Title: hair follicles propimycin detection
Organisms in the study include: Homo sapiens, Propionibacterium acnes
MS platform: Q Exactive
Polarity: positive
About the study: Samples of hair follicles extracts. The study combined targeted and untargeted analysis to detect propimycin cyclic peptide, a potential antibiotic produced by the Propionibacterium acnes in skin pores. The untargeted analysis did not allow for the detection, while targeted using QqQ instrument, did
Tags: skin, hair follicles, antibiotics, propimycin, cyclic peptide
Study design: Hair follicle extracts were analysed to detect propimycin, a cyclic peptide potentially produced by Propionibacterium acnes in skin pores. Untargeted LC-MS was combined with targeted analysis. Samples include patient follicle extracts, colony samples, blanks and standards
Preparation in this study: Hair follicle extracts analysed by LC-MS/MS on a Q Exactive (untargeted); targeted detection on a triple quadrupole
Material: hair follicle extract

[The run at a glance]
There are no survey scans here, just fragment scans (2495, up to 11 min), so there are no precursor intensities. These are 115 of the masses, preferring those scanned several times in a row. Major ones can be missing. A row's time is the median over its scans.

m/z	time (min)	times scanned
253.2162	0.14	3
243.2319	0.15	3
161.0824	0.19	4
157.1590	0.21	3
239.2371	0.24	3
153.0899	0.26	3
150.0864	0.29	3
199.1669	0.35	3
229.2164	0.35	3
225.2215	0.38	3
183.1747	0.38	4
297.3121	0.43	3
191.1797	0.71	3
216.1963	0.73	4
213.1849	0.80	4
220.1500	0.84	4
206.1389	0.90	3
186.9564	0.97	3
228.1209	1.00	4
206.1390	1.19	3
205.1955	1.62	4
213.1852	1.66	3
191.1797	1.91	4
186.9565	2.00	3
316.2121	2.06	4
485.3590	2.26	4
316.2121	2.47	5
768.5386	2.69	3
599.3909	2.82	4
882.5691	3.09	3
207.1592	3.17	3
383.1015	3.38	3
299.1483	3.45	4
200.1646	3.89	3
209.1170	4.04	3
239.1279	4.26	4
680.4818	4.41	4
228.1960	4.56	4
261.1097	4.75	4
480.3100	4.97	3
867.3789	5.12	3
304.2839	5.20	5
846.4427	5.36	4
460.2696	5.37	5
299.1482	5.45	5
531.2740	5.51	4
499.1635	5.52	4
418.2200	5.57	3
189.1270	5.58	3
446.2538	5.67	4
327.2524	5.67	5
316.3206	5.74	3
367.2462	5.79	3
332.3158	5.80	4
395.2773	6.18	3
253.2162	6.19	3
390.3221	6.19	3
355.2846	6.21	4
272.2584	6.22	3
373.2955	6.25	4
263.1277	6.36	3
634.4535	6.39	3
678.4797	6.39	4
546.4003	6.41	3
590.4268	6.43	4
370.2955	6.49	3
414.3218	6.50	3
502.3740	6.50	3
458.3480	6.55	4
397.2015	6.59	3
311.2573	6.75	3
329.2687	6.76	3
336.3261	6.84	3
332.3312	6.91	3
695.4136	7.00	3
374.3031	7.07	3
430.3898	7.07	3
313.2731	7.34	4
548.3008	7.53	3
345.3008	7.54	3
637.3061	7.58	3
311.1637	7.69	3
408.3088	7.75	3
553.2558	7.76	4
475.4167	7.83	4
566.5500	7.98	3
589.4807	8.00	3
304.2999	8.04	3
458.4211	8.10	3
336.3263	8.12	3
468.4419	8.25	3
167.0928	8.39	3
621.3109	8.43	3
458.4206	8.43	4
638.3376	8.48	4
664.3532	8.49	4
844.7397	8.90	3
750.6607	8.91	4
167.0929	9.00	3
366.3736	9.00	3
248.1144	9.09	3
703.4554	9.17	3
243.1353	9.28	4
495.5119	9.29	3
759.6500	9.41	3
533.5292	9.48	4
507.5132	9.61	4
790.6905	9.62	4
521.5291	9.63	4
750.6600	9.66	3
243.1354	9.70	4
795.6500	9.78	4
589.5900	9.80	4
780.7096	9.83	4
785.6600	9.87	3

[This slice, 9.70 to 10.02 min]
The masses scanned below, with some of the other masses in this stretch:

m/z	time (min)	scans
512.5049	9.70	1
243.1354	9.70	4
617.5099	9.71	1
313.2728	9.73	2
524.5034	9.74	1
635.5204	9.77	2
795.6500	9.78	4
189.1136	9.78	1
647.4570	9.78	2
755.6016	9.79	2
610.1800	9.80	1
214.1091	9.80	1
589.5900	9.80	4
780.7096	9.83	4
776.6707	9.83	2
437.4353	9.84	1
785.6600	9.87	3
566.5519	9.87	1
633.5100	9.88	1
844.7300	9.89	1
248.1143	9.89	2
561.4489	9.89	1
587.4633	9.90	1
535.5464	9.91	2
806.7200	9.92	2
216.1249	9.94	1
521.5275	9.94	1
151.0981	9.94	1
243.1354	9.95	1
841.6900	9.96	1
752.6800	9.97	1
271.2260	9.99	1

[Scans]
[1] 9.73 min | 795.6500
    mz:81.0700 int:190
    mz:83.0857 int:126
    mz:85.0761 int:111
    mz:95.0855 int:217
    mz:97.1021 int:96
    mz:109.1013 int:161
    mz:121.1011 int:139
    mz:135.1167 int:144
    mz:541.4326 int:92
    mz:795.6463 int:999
Ion formula probably C49H88NaO6+.

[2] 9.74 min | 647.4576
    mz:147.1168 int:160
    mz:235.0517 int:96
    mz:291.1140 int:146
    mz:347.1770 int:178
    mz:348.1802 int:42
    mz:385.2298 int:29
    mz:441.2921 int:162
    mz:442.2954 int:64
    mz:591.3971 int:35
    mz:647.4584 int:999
Losses from the precursor: C4H8 to 591.3971. Tentatively Irgafos 168, CC(C)(C)c1ccc(OP(Oc2ccc(C(C)(C)C)cc2C(C)(C)C)Oc2ccc(C(C)(C)C)cc2C(C)(C)C)c(C(C)(C)C)c1 (C42H63O3P, [M+H]+). Class: Benzene and substituted derivatives.
Chance of each structure for C42H63O3P [M+H]+: Irgafos 168, CC(C)(C)c1ccc(OP(Oc2ccc(C(C)(C)C)cc2C(C)(C)C)Oc2ccc(C(C)(C)C)cc2C(C)(C)C)c(C(C)(C)C)c1 (0.60) | tris(3,5-ditert-butylphenyl) phosphite, CC(C)(C)c1cc(OP(Oc2cc(C(C)(C)C)cc(C(C)(C)C)c2)Oc2cc(C(C)(C)C)cc(C(C)(C)C)c2)cc(C(C)(C)C)c1 (0.04) | not listed (0.36)

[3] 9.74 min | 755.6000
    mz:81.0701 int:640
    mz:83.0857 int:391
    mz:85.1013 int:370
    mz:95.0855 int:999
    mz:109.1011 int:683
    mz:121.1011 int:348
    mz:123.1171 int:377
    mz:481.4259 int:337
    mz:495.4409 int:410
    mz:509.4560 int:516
Small ions: 109.1011 C8H13+, 95.0855 C7H11+, 85.1013 C6H13+, 83.0857 C6H11+, 81.0701 C6H9+. No confident formula. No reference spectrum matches.

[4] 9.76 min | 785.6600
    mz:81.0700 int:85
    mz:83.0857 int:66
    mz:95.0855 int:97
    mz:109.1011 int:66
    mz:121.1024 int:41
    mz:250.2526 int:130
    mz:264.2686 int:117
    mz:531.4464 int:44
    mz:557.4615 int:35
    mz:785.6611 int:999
Ion formula probably C48H90NaO6+.

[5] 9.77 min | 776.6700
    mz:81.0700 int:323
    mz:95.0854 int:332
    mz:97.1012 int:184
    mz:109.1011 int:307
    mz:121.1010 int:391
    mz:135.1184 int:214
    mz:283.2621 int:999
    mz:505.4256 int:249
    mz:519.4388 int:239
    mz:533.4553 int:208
Small ions: 109.1011 C8H13+, 97.1012 C7H13+, 95.0854 C7H11+, 81.0700 C6H9+. No confident formula. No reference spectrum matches.

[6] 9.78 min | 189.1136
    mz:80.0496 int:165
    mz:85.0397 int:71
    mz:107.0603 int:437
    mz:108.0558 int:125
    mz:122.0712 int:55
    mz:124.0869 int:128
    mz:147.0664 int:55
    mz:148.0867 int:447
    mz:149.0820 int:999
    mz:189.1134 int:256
Ion formula probably C10H13N4+.

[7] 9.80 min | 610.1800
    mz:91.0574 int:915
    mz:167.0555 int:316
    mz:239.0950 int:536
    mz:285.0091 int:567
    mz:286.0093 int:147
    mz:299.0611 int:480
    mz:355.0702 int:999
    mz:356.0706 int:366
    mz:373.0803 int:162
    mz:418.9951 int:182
Likely siloxane background ion.

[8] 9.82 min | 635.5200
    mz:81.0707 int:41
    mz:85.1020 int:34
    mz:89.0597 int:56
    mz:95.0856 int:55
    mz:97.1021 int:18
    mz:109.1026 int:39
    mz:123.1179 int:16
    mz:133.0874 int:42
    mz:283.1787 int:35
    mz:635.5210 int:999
Small ions: 97.1021 C7H13+, 95.0856 C7H11+, 89.0597 C4H9O2+, 85.1020 C6H13+, 81.0707 C6H9+. Often a marker: 89.0597 (polyethylene glycol unit); isomers are possible. No confident formula. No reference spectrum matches.

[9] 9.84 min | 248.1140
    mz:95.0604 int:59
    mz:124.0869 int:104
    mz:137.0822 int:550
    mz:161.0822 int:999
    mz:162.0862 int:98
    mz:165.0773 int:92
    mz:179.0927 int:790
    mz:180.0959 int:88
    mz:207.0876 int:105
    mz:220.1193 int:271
Losses from the precursor: CO to 220.1193. Ion formula probably C11H14N5O2+.

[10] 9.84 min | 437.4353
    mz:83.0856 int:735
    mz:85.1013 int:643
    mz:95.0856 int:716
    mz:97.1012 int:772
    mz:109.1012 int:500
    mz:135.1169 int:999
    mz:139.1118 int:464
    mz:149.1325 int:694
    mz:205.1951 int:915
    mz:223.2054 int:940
Small ions: 149.1325 C11H17+, 97.1012 C7H13+, 95.0856 C7H11+, 85.1013 C6H13+, 83.0856 C6H11+. Tentative formulas, best first: C29H57O2+ 0.71. The first would be C29H56O2 as [M+H]+. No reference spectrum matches.

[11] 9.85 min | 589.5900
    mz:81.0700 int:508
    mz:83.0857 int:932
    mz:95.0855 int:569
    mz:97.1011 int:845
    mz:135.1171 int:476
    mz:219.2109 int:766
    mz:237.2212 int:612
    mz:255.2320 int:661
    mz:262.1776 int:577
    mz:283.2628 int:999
C40H77O2+; most likely C40H76O2 as [M+H]+. No structure assigned. Class: Fatty Acyls.

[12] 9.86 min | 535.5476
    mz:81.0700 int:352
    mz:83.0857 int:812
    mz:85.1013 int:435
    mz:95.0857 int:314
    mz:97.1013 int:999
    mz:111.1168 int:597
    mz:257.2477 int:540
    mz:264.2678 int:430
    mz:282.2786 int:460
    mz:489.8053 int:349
C36H71O2+; most likely C36H70O2 as [M+H]+. No structure assigned. Class: Fatty Acyls.

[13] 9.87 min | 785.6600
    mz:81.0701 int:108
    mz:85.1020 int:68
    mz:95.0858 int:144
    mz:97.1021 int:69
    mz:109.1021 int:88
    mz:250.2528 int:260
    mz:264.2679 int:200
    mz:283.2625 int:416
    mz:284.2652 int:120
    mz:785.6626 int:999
C48H90NaO6+; most likely C48H90O6 as [M+Na]+. No structure assigned. This scan alone may not settle the call.

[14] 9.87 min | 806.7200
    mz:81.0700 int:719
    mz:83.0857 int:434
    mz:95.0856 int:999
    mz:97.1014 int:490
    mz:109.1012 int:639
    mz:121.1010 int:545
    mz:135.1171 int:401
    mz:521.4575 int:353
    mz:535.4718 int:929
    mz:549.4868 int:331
The ion is C50H96NO6+. Class: Glycerolipids.

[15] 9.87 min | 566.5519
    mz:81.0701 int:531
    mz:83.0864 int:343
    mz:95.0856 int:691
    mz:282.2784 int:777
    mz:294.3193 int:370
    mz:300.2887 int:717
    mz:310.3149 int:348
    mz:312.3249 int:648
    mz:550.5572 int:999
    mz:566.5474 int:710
The ion is C36H72NO3+.

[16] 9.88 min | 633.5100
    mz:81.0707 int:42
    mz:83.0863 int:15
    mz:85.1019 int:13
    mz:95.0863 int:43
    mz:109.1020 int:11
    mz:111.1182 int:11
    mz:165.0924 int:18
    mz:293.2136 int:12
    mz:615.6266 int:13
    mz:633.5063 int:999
C37H70NaO6+; most likely C37H70O6 as [M+Na]+. No structure assigned. Class: Glycerolipids. This scan alone may not settle the call.

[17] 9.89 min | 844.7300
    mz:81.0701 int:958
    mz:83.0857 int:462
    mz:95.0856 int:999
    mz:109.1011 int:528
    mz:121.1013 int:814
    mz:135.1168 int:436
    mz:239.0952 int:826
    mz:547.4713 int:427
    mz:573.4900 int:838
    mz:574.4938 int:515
Small ions: 109.1011 C8H13+, 95.0856 C7H11+, 83.0857 C6H11+, 81.0701 C6H9+. No confident formula. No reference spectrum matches.

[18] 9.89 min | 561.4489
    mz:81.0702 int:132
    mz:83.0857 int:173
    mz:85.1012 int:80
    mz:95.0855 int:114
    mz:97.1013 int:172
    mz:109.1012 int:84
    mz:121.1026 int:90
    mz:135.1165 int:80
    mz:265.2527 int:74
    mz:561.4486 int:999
Ion formula probably C33H62NaO5+.

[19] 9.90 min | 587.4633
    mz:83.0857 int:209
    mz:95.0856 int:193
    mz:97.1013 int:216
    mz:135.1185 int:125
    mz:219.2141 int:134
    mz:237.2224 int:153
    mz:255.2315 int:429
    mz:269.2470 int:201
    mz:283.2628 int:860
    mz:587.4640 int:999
Ion formula probably C35H64NaO5+.

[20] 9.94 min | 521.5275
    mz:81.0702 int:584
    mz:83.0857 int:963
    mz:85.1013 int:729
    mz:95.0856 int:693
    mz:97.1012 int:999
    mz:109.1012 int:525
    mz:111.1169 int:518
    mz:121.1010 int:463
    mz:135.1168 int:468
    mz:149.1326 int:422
Small ions: 97.1012 C7H13+, 95.0856 C7H11+, 85.1013 C6H13+, 83.0857 C6H11+, 81.0702 C6H9+. Tentative formulas, best first: C35H69O2+ 0.37. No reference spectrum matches.

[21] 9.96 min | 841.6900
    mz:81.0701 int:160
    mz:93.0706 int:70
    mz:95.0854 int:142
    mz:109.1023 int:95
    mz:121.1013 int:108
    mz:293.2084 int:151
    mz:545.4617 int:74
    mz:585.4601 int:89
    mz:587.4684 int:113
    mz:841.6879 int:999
Small ions: 95.0854 C7H11+, 93.0706 C7H9+, 81.0701 C6H9+. No confident formula. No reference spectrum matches.

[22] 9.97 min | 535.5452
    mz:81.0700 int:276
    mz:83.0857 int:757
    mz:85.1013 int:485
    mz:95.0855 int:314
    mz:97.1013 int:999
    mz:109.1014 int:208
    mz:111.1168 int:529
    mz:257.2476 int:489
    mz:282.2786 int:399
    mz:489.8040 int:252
C36H71O2+; most likely C36H70O2 as [M+H]+. No structure assigned. Class: Fatty Acyls.

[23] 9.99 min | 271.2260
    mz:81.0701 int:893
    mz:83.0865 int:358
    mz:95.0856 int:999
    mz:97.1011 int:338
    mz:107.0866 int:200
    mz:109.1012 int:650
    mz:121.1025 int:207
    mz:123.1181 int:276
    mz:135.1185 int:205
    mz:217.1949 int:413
Losses from the precursor: 3 H2O to 217.1949. Small ions: 109.1012 C8H13+, 97.1011 C7H13+, 95.0856 C7H11+, 81.0701 C6H9+. Tentative formulas, best first: C16H31O3+ 0.40. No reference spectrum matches.

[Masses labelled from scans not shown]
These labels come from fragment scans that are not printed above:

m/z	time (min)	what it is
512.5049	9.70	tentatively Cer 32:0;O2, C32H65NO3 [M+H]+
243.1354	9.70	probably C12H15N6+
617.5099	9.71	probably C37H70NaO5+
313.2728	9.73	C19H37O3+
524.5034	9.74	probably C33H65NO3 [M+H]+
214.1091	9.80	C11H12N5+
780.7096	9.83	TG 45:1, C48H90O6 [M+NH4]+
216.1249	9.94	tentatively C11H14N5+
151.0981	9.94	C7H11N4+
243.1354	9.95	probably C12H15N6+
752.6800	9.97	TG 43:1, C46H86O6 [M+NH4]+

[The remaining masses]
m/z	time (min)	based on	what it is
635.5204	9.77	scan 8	unknown
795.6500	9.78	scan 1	tentatively C49H88NaO6+
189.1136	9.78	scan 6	tentatively C10H13N4+
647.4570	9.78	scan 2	tentatively Irgafos 168, C42H63O3P [M+H]+, usually a lab contaminant
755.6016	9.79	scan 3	unknown
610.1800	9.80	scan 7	probably a siloxane background ion
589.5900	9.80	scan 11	probably C40H76O2 [M+H]+
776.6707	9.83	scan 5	unknown
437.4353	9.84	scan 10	unknown
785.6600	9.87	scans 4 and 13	probably C48H90O6 [M+Na]+
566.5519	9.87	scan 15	C36H72NO3+
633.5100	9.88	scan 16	probably C37H70O6 [M+Na]+
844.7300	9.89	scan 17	unknown
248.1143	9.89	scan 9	tentatively C11H14N5O2+
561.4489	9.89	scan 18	tentatively C33H62NaO5+
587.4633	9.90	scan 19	tentatively C35H64NaO5+
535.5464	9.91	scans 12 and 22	probably C36H70O2 [M+H]+
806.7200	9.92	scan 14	C50H96NO6+
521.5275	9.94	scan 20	unknown
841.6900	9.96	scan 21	unknown
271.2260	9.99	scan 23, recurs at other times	unknown (perhaps background, or a peak's tail)